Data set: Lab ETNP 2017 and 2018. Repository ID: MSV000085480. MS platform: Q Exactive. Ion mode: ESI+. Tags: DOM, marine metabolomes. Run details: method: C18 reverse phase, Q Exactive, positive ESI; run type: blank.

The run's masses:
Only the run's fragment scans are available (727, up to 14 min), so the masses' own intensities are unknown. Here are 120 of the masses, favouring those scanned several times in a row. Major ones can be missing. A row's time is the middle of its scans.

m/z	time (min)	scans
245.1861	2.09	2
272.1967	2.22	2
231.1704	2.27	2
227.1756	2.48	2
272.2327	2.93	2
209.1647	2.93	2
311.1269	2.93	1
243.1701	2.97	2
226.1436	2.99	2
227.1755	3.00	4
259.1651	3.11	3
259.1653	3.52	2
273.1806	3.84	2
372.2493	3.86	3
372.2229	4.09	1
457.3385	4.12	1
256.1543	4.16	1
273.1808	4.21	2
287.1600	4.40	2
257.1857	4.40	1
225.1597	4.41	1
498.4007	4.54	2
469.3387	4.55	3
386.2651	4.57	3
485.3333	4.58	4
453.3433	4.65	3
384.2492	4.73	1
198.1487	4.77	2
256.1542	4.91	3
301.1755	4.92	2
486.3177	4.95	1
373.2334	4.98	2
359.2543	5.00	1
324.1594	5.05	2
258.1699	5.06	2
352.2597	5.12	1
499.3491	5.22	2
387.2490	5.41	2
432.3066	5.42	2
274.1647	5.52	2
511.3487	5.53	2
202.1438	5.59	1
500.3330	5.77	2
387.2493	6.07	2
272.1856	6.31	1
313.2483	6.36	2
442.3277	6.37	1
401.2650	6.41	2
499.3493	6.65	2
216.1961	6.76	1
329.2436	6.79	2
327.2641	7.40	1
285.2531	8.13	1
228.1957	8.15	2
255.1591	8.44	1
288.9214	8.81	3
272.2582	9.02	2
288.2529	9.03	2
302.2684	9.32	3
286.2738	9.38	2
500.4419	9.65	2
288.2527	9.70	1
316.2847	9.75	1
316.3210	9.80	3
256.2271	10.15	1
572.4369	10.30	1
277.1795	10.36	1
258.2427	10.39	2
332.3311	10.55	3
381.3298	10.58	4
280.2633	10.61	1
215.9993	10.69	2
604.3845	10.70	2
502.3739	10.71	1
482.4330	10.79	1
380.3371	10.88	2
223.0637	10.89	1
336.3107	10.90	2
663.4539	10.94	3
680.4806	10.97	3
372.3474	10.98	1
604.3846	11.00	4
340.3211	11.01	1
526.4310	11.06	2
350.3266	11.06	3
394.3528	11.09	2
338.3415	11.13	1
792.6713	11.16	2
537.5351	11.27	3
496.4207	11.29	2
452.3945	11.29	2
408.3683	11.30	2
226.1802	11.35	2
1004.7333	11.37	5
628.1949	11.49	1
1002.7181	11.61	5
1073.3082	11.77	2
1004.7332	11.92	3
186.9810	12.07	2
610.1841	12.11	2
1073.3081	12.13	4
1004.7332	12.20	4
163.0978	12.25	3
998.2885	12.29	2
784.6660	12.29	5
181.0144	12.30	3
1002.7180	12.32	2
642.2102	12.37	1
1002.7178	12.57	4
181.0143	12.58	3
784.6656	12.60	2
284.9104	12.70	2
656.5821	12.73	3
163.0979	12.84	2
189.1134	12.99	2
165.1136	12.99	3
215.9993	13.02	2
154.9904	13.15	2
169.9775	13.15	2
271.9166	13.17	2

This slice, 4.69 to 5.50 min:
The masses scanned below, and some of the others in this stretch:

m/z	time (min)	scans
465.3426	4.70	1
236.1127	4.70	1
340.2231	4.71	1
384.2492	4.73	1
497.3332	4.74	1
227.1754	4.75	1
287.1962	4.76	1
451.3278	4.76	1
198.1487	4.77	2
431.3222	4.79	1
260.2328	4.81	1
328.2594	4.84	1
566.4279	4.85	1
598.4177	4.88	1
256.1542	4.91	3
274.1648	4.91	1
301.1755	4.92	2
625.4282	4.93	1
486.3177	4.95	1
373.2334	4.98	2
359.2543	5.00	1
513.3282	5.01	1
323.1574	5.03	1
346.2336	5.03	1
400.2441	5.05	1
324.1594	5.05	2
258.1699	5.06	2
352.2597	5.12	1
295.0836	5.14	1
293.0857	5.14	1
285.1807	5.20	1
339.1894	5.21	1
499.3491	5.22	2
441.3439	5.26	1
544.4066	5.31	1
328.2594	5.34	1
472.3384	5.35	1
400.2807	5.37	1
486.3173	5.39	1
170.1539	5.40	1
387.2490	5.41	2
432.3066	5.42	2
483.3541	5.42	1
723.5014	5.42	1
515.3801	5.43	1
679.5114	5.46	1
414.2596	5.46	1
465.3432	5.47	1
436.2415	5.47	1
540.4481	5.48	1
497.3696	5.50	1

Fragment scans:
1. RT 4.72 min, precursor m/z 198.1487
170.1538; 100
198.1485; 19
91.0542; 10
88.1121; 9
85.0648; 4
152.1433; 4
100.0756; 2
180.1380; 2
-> Composition C11H20NO2+; not identified further.
Peak assignments: 85.0648 C5H9O+ | 88.1121 C5H14N+ | 91.0542 C7H7+ | 170.1538 C10H20NO+ loss of CO | 198.1485 precursor

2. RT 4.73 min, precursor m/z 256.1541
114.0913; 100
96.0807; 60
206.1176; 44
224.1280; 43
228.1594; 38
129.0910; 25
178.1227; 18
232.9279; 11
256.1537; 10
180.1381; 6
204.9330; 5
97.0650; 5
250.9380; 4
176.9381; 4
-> Composition C13H22NO4+; not identified further. Likely class: Fatty Acyls.
Peak assignments: 96.0807 C6H10N+ | 97.0650 C6H9O+ | 114.0913 C6H12NO+ | 129.0910 C7H13O2+ | 178.1227 C11H16NO+ loss of C2H6O3 | 180.1381 C11H18NO+ loss of C2H4O3 | 206.1176 C12H16NO2+ | 224.1280 C12H18NO3+ loss of CH4O | 228.1594 C12H22NO3+ loss of CO | 256.1537 precursor

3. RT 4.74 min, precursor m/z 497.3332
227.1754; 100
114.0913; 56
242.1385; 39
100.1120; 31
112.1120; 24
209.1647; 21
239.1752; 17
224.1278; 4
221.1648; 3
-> By mass alone: 114.0913 C6H12NO+, 112.1120 C7H14N+, 100.1120 C6H14N+. Tentative formulas, best first: C25H45N4O6+, score 0.49. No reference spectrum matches.

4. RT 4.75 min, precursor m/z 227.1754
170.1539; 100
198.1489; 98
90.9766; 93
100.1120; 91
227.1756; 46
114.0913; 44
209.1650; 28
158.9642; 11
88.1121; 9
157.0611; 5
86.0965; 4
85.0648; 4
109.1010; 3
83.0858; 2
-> Composition C12H23N2O2+; not identified further.
Peak assignments: 86.0965 C5H12N+ | 88.1121 C5H14N+ | 100.1120 C6H14N+ | 114.0913 C6H12NO+ | 170.1539 C10H20NO+ loss of C2H3NO | 198.1489 C11H20NO2+ loss of CH3N | 209.1650 C12H21N2O+ loss of H2O | 227.1756 precursor

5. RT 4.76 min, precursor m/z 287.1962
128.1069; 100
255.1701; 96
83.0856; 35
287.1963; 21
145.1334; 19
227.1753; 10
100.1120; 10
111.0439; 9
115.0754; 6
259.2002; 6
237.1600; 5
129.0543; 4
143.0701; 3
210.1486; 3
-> Composition C14H27N2O4+; not identified further.
Peak assignments: 83.0856 C6H11+ | 100.1120 C6H14N+ | 111.0439 C6H7O2+ | 115.0754 C6H11O2+ | 128.1069 C7H14NO+ | 129.0543 C6H9O3+ | 145.1334 C7H17N2O+ | 227.1753 C12H23N2O2+ loss of C2H4O2 | 237.1600 C13H21N2O2+ | 255.1701 C13H23N2O3+ loss of CH4O | 287.1963 precursor

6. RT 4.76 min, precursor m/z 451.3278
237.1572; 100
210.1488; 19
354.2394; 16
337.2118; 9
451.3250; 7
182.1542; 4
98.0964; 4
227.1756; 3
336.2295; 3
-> Composition C24H43N4O4+; not identified further. A better scan would help confirm this.

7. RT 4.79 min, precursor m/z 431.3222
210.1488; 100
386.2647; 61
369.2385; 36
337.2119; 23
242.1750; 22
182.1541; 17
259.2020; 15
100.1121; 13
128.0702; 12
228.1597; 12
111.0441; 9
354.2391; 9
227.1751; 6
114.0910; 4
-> Precursor loses C2H7N to 386.2647. By mass alone: 128.0702 C6H10NO2+, 111.0441 C6H7O2+, 100.1121 C6H14N+. Tentative formulas, best first: C21H43N4O5+, score 0.14. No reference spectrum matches.

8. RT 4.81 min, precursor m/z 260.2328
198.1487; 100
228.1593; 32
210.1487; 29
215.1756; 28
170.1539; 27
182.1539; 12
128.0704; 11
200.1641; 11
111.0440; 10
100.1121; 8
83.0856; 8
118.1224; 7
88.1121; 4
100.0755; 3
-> Precursor loses C2H7N to 215.1756. By mass alone: 170.1539 C10H20NO+, 118.1224 C6H16NO+, 100.1121 C6H14N+, 83.0856 C6H11+. No confident formula. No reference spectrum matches.

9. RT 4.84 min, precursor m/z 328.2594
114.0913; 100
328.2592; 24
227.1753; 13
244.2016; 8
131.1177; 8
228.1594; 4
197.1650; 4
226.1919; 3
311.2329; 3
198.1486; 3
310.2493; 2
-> Ion C17H34N3O3+, likely [M+H]+ of C17H33N3O3; structure open. Likely class: Fatty Acyls.
Chance of each structure for C17H33N3O3 [M+H]+: 0.15 CCCCC(=O)NCCCCCC(=O)NCCCCCC(N)=O (in silico) | 0.85 other
Peak assignments: 114.0913 C6H12NO+ | 131.1177 C6H15N2O+ | 227.1753 C12H23N2O2+ | 228.1594 C12H22NO3+ | 244.2016 C12H26N3O2+ loss of C5H8O | 328.2592 precursor

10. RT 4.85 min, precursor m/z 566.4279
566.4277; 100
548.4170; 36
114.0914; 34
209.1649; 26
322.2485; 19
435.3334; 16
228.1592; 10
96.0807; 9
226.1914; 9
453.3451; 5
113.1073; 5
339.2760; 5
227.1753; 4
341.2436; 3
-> Tentatively O=C1CCCCCNC(=O)CCCCCNC(=O)CCCCCNC(=O)CCCCCNC(=O)CCCCCN1 (C30H55N5O5, [M+H]+).
Chance of each structure for C30H55N5O5 [M+H]+: 0.58 O=C1CCCCCNC(=O)CCCCCNC(=O)CCCCCNC(=O)CCCCCNC(=O)CCCCCN1 | 0.42 other
Peak assignments: 96.0807 C6H10N+ | 113.1073 C6H13N2+ | 114.0914 C6H12NO+ | 209.1649 C12H21N2O+ | 226.1914 C12H24N3O+ | 227.1753 C12H23N2O2+ | 228.1592 C12H22NO3+ | 322.2485 C18H32N3O2+ | 339.2760 C18H35N4O2+ | 341.2436 C18H33N2O4+ | 435.3334 C24H43N4O3+ | 548.4170 C30H54N5O4+ loss of H2O | 566.4277 precursor

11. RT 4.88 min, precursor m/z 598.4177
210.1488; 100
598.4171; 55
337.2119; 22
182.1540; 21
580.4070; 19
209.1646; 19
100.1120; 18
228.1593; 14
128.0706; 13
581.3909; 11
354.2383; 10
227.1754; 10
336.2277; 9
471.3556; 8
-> Ion C30H56N5O7+, likely [M+H]+ of C30H55N5O7; structure open.
Peak assignments: 100.1120 C6H14N+ | 128.0706 C6H10NO2+ | 182.1540 C11H20NO+ | 209.1646 C12H21N2O+ | 210.1488 C12H20NO2+ | 227.1754 C12H23N2O2+ | 228.1593 C12H22NO3+ | 336.2277 C18H30N3O3+ | 337.2119 C18H29N2O4+ | 354.2383 C18H32N3O4+ | 580.4070 C30H54N5O6+ loss of H2O | 581.3909 C30H53N4O7+ loss of NH3 | 598.4171 precursor

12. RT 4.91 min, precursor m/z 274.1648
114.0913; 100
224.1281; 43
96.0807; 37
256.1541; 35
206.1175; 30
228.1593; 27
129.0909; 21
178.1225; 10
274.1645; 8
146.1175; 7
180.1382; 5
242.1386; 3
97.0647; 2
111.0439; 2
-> Tentatively 6-[(6-methoxy-6-oxohexyl)amino]-6-oxohexanoic acid, COC(=O)CCCCCNC(=O)CCCCC(=O)O (C13H23NO5, [M+H]+). Likely class: Fatty Acyls.
Chance of each structure for C13H23NO5 [M+H]+: 0.67 6-[(6-methoxy-6-oxohexyl)amino]-6-oxohexanoic acid, COC(=O)CCCCCNC(=O)CCCCC(=O)O | 0.33 other
Peak assignments: 96.0807 C6H10N+ | 114.0913 C6H12NO+ | 129.0909 C7H13O2+ | 146.1175 C7H16NO2+ | 178.1225 C11H16NO+ | 180.1382 C11H18NO+ loss of C2H6O4 | 206.1175 C12H16NO2+ | 224.1281 C12H18NO3+ | 228.1593 C12H22NO3+ loss of CH2O2 | 256.1541 C13H22NO4+ loss of H2O | 274.1645 precursor

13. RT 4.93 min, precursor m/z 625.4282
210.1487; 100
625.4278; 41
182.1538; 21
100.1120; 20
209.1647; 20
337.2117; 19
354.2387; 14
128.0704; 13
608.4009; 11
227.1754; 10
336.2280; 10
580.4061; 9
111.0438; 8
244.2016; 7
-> Ion C31H57N6O7+, likely [M+H]+ of C31H56N6O7; structure open.
Peak assignments: 100.1120 C6H14N+ | 111.0438 C6H7O2+ | 128.0704 C6H10NO2+ | 182.1538 C11H20NO+ | 209.1647 C12H21N2O+ | 210.1487 C12H20NO2+ | 227.1754 C12H23N2O2+ | 244.2016 C12H26N3O2+ | 336.2280 C18H30N3O3+ | 337.2117 C18H29N2O4+ | 354.2387 C18H32N3O4+ | 580.4061 C30H54N5O6+ loss of CH3NO | 608.4009 C31H54N5O7+ loss of NH3 | 625.4278 precursor

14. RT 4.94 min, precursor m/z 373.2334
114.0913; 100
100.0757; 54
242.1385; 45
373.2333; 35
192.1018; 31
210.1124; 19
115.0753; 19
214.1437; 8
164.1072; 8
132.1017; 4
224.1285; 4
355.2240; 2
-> Tentatively O=C(O)CCCCCNC(=O)CCCCC(=O)NCCCCCC(=O)O (C18H32N2O6, [M+H]+).
Chance of each structure for C18H32N2O6 [M+H]+: 0.57 O=C(O)CCCCCNC(=O)CCCCC(=O)NCCCCCC(=O)O | 0.43 other
Peak assignments: 100.0757 C5H10NO+ | 114.0913 C6H12NO+ | 115.0753 C6H11O2+ | 132.1017 C6H14NO2+ | 164.1072 C10H14NO+ | 192.1018 C11H14NO2+ | 210.1124 C11H16NO3+ | 214.1437 C11H20NO3+ | 242.1385 C12H20NO4+ | 373.2333 precursor

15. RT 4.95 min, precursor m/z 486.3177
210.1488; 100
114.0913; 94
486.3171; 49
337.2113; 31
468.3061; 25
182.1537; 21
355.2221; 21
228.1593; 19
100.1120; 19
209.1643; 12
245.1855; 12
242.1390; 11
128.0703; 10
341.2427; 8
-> [M+H]+ of C24H43N3O7; a weak lead is O=C(O)CCCCCNC(=O)CCCCCNC(=O)CCCCCNC(=O)CCCCC(=O)O or something close to it. Likely class: Carboxylic acids and derivatives.
Chance of each structure for C24H43N3O7 [M+H]+: 0.18 O=C(O)CCCCCNC(=O)CCCCCNC(=O)CCCCCNC(=O)CCCCC(=O)O | 0.82 other
Peak assignments: 100.1120 C6H14N+ | 114.0913 C6H12NO+ | 128.0703 C6H10NO2+ | 182.1537 C11H20NO+ | 209.1643 C12H21N2O+ | 210.1488 C12H20NO2+ | 228.1593 C12H22NO3+ | 242.1390 C12H20NO4+ | 245.1855 C12H25N2O3+ | 337.2113 C18H29N2O4+ | 341.2427 C18H33N2O4+ | 355.2221 C18H31N2O5+ | 468.3061 C24H42N3O6+ loss of H2O | 486.3171 precursor

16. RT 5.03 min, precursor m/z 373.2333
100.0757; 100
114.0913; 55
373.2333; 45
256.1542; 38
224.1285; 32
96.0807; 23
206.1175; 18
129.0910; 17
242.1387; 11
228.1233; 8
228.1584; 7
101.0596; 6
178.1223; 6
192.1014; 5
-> [M+H]+ of C18H32N2O6; a weak lead is O=C(O)CCCCNC(=O)CCCCCCC(=O)NCCCCC(=O)O or something close to it.
Peak assignments: 96.0807 C6H10N+ | 100.0757 C5H10NO+ | 101.0596 C5H9O2+ | 114.0913 C6H12NO+ | 129.0910 C7H13O2+ | 178.1223 C11H16NO+ | 192.1014 C11H14NO2+ | 224.1285 C12H18NO3+ | 228.1233 C11H18NO4+ | 228.1584 C12H22NO3+ | 242.1387 C12H20NO4+ | 256.1542 C13H22NO4+ | 373.2333 precursor

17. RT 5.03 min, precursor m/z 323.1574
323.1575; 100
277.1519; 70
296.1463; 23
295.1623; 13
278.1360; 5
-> Ion formula probably C14H24N2NaO5+.
Peak assignments: 277.1519 C13H22N2NaO3+ loss of CH2O2 | 278.1360 C13H21NNaO4+ loss of CH3NO | 295.1623 C13H24N2NaO4+ loss of CO | 296.1463 C13H23NNaO5+ loss of HCN | 323.1575 precursor

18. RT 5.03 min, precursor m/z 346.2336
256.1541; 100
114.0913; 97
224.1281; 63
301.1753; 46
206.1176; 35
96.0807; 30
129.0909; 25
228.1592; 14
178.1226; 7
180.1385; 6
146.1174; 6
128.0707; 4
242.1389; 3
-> Ion formula probably C16H32N3O5+.
Peak assignments: 96.0807 C6H10N+ | 114.0913 C6H12NO+ | 129.0909 C7H13O2+ | 146.1174 C7H16NO2+ | 178.1226 C11H16NO+ | 180.1385 C11H18NO+ | 228.1592 C12H22NO3+ | 256.1541 C13H22NO4+ loss of C3H10N2O | 301.1753 C14H25N2O5+ loss of C2H7N

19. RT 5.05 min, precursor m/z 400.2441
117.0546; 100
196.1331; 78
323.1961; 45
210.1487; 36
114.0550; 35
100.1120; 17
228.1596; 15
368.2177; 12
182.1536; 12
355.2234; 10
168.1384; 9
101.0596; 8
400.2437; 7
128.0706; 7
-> Ion C19H34N3O6+, likely [M+H]+ of C19H33N3O6; structure open.
Peak assignments: 100.1120 C6H14N+ | 101.0596 C5H9O2+ | 114.0550 C5H8NO2+ | 117.0546 C5H9O3+ | 128.0706 C6H10NO2+ | 168.1384 C10H18NO+ | 182.1536 C11H20NO+ | 196.1331 C11H18NO2+ | 210.1487 C12H20NO2+ | 228.1596 C12H22NO3+ | 323.1961 C17H27N2O4+ loss of C2H7NO2 | 355.2234 C18H31N2O5+ loss of CH3NO | 368.2177 C18H30N3O5+ loss of CH4O | 400.2437 precursor

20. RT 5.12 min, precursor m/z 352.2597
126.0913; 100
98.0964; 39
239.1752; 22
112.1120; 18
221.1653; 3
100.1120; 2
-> Ion formula probably C19H34N3O3+.
Peak assignments: 98.0964 C6H12N+ | 112.1120 C7H14N+ | 126.0913 C7H12NO+ | 239.1752 C13H23N2O2+

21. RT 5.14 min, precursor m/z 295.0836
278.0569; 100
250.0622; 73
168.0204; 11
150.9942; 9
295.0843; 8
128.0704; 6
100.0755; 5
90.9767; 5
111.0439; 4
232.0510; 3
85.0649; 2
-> Precursor loses NH3 to 278.0569, CH3NO to 250.0622. By mass alone: 128.0704 C6H10NO2+, 100.0755 C5H10NO+. Tentative formulas, best first: C14H16ClN2O3+, score 0.43; C10H16N4NaO3S+, score 0.20; C13H16N2O4P+, score 0.14. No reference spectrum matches.

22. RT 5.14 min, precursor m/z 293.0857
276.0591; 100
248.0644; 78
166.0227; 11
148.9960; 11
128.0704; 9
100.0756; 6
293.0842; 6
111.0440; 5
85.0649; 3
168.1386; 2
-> Ion C11H22BrN2O2+, likely [M+H]+ of C11H21BrN2O2; structure open. Likely class: Fatty Acyls.
Chance of each structure for C11H21BrN2O2 [M+H]+: 0.16 NC(=O)CCCCC(=O)NCCCCCBr (in silico) | 0.84 other
Peak assignments: 100.0756 C5H10NO+ | 111.0440 C6H7O2+ | 128.0704 C6H10NO2+ | 148.9960 C5H10Br+ | 166.0227 C5H13BrN+ | 248.0644 C10H19BrNO+ loss of CH3NO | 276.0591 C11H19BrNO2+ loss of NH3 | 293.0842 precursor

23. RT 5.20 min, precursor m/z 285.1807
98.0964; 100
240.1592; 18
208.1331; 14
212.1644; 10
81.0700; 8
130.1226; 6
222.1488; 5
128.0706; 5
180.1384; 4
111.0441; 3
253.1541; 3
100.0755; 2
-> Ion formula probably C14H25N2O4+. Another ion of the same compound would help confirm this.
Peak assignments: 81.0700 C6H9+ | 98.0964 C6H12N+ | 128.0706 C6H10NO2+ | 130.1226 C7H16NO+ | 180.1384 C11H18NO+ | 208.1331 C12H18NO2+ loss of C2H7NO2 | 212.1644 C12H22NO2+ loss of C2H3NO2 | 222.1488 C13H20NO2+ loss of CH5NO2 | 240.1592 C13H22NO3+ loss of CH3NO

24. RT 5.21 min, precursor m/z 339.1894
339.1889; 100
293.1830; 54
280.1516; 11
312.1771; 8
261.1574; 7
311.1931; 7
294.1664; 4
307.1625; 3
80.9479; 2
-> Precursor loses CH2O2 to 293.1830. Tentative formulas, best first: C15H28N2NaO5+, score 0.11. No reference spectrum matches.

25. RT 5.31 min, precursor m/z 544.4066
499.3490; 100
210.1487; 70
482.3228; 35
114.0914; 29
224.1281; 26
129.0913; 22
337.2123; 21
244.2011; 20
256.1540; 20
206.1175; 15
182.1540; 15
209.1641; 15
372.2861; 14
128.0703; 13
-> Precursor loses C2H7N to 499.3490. By mass alone: 129.0913 C7H13O2+, 128.0703 C6H10NO2+, 114.0914 C6H12NO+. No confident formula. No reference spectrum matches.

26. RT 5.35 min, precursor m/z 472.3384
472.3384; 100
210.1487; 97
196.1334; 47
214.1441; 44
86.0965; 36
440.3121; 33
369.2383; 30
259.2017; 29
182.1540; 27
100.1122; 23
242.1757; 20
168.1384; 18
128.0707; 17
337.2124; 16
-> Ion C24H46N3O6+, likely [M+H]+ of C24H45N3O6; structure open.
Peak assignments: 86.0965 C5H12N+ | 100.1122 C6H14N+ | 128.0707 C6H10NO2+ | 168.1384 C10H18NO+ | 182.1540 C11H20NO+ | 196.1334 C11H18NO2+ | 210.1487 C12H20NO2+ | 214.1441 C11H20NO3+ | 242.1757 C13H24NO3+ | 259.2017 C13H27N2O3+ | 369.2383 C19H33N2O5+ | 440.3121 C23H42N3O5+ loss of CH4O | 472.3384 precursor

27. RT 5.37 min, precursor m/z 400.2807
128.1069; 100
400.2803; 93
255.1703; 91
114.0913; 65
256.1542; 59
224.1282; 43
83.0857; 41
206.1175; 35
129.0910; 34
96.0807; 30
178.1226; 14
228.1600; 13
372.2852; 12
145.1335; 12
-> Ion C20H38N3O5+, likely [M+H]+ of C20H37N3O5; structure open.
Peak assignments: 83.0857 C6H11+ | 96.0807 C6H10N+ | 114.0913 C6H12NO+ | 128.1069 C7H14NO+ | 129.0910 C7H13O2+ | 145.1335 C7H17N2O+ | 178.1226 C11H16NO+ | 206.1175 C12H16NO2+ | 224.1282 C12H18NO3+ | 228.1600 C12H22NO3+ | 255.1703 C13H23N2O3+ | 256.1542 C13H22NO4+ | 372.2852 C19H38N3O4+ loss of CO | 400.2803 precursor

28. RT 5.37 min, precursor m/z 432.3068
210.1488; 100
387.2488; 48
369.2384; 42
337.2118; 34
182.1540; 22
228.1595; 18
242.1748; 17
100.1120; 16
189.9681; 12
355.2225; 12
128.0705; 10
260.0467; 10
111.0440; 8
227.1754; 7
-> Ion formula probably C21H42N3O6+.
Peak assignments: 100.1120 C6H14N+ | 111.0440 C6H7O2+ | 128.0705 C6H10NO2+ | 182.1540 C11H20NO+ | 210.1488 C12H20NO2+ | 227.1754 C12H23N2O2+ | 228.1595 C12H22NO3+ | 242.1748 C13H24NO3+ | 337.2118 C18H29N2O4+ | 355.2225 C18H31N2O5+ | 369.2384 C19H33N2O5+ | 387.2488 C19H35N2O6+ loss of C2H7N

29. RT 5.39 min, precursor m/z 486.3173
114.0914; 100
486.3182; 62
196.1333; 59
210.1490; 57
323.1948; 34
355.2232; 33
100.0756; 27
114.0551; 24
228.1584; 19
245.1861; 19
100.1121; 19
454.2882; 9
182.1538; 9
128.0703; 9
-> [M+H]+ of C24H43N3O7; a weak lead is O=C(O)CCCCCNC(=O)CCCCCNC(=O)CCCCCNC(=O)CCCCC(=O)O or something close to it.
Peak assignments: 100.0756 C5H10NO+ | 100.1121 C6H14N+ | 114.0551 C5H8NO2+ | 114.0914 C6H12NO+ | 128.0703 C6H10NO2+ | 182.1538 C11H20NO+ | 196.1333 C11H18NO2+ | 210.1490 C12H20NO2+ | 228.1584 C12H22NO3+ | 245.1861 C12H25N2O3+ | 355.2232 C18H31N2O5+ | 486.3182 precursor

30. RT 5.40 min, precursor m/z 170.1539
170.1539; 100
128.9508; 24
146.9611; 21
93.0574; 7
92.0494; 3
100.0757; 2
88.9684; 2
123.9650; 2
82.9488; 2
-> Ion formula probably C10H20NO+. This spectrum alone may not be enough to confirm it.

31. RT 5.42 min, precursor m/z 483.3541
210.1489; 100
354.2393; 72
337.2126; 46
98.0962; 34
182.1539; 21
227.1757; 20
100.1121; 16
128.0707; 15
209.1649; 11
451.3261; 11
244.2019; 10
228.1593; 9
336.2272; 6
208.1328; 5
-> Ion C25H47N4O5+, likely [M+H]+ of C25H46N4O5; structure open.
Peak assignments: 98.0962 C6H12N+ | 100.1121 C6H14N+ | 128.0707 C6H10NO2+ | 182.1539 C11H20NO+ | 208.1328 C12H18NO2+ | 209.1649 C12H21N2O+ | 210.1489 C12H20NO2+ | 227.1757 C12H23N2O2+ | 228.1593 C12H22NO3+ | 244.2019 C12H26N3O2+ | 336.2272 C18H30N3O3+ | 337.2126 C18H29N2O4+ | 354.2393 C18H32N3O4+ | 451.3261 C24H43N4O4+ loss of CH4O

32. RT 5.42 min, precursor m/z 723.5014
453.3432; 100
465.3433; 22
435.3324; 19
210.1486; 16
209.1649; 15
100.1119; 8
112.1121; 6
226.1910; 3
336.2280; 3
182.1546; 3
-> By mass alone: 112.1121 C7H14N+, 100.1119 C6H14N+. No confident formula. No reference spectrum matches.

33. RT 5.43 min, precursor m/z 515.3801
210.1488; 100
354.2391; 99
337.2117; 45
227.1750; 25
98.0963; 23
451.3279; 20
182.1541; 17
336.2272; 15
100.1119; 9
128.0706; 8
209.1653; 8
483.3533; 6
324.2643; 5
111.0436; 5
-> Ion formula probably C26H51N4O6+. Another ion of the same compound would help confirm this.
Peak assignments: 98.0963 C6H12N+ | 100.1119 C6H14N+ | 111.0436 C6H7O2+ | 128.0706 C6H10NO2+ | 182.1541 C11H20NO+ | 209.1653 C12H21N2O+ | 210.1488 C12H20NO2+ | 227.1750 C12H23N2O2+ | 324.2643 C18H34N3O2+ | 354.2391 C18H32N3O4+ | 451.3279 C24H43N4O4+ | 483.3533 C25H47N4O5+ loss of CH4O

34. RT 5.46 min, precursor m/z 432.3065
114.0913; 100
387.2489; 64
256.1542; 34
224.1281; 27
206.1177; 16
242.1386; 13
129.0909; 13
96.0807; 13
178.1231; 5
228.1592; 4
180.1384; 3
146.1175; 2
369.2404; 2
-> Ion C21H42N3O6+, likely [M+NH4]+ of C21H38N2O6; structure open.
Peak assignments: 96.0807 C6H10N+ | 114.0913 C6H12NO+ | 129.0909 C7H13O2+ | 178.1231 C11H16NO+ | 206.1177 C12H16NO2+ | 224.1281 C12H18NO3+ | 242.1386 C12H20NO4+ | 256.1542 C13H22NO4+ | 387.2489 C19H35N2O6+ loss of C2H7N

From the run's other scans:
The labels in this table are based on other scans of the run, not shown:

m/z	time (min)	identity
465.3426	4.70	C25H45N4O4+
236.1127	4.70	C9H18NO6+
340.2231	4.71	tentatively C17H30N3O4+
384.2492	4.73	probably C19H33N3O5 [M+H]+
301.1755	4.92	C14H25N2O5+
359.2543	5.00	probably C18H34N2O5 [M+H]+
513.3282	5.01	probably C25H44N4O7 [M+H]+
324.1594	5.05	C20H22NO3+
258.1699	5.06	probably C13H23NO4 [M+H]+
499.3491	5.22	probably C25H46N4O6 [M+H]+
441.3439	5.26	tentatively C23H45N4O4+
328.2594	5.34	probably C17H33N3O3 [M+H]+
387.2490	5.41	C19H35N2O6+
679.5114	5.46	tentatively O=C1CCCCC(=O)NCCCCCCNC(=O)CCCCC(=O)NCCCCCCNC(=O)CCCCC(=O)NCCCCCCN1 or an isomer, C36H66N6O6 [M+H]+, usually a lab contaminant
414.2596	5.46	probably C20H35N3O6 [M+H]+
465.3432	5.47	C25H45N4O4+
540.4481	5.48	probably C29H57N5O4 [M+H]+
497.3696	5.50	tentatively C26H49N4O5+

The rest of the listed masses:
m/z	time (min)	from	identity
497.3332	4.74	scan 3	not assigned
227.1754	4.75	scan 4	C12H23N2O2+
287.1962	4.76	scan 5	C14H27N2O4+
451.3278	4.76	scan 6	probably C24H43N4O4+
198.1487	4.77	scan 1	C11H20NO2+
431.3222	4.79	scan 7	not assigned
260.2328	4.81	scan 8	not assigned
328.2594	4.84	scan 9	probably C17H33N3O3 [M+H]+
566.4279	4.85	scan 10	tentatively O=C1CCCCCNC(=O)CCCCCNC(=O)CCCCCNC(=O)CCCCCNC(=O)CCCCCN1, C30H55N5O5 [M+H]+, usually a lab contaminant
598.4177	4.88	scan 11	probably C30H55N5O7 [M+H]+
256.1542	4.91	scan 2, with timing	probably [M+H-H2O]+ of the molecule that gives 274.1648 (C13H23NO5), usually a lab contaminant
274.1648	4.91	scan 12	tentatively 6-[(6-methoxy-6-oxohexyl)amino]-6-oxohexanoic acid, C13H23NO5 [M+H]+, usually a lab contaminant
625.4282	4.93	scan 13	probably C31H56N6O7 [M+H]+
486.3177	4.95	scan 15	tentatively O=C(O)CCCCCNC(=O)CCCCCNC(=O)CCCCCNC(=O)CCCCC(=O)O or an isomer, C24H43N3O7 [M+H]+, usually a lab contaminant
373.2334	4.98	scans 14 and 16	tentatively O=C(O)CCCCCNC(=O)CCCCC(=O)NCCCCCC(=O)O, C18H32N2O6 [M+H]+, usually a lab contaminant
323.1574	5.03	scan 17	tentatively C14H24N2NaO5+
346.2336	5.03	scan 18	tentatively C16H32N3O5+
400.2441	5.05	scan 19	probably C19H33N3O6 [M+H]+
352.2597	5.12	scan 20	tentatively C19H34N3O3+
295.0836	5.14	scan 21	not assigned
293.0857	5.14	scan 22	probably C11H21BrN2O2 [M+H]+
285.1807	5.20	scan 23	tentatively C14H25N2O4+
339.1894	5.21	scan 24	not assigned
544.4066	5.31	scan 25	not assigned
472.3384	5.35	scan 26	probably C24H45N3O6 [M+H]+
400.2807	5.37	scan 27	probably C20H37N3O5 [M+H]+
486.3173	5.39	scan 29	tentatively O=C(O)CCCCCNC(=O)CCCCCNC(=O)CCCCCNC(=O)CCCCC(=O)O or an isomer, C24H43N3O7 [M+H]+, usually a lab contaminant
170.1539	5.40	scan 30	tentatively C10H20NO+
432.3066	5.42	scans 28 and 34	probably C21H38N2O6 [M+NH4]+
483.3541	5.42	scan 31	probably C25H46N4O5 [M+H]+
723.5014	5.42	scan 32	not assigned
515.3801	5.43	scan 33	tentatively C26H51N4O6+
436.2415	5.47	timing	probably [M+Na]+ of the molecule that gives 414.2596 (C20H35N3O6)

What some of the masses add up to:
- At 4.91 min, 2 masses probably come from one molecule, tentatively 6-[(6-methoxy-6-oxohexyl)amino]-6-oxohexanoic acid (C13H23NO5), usually a lab contaminant: 274.1648 [M+H]+ and 256.1542 [M+H-H2O]+.
- At 5.46 min, 2 masses probably come from one molecule, C20H35N3O6: 414.2596 [M+H]+ and 436.2415 [M+Na]+.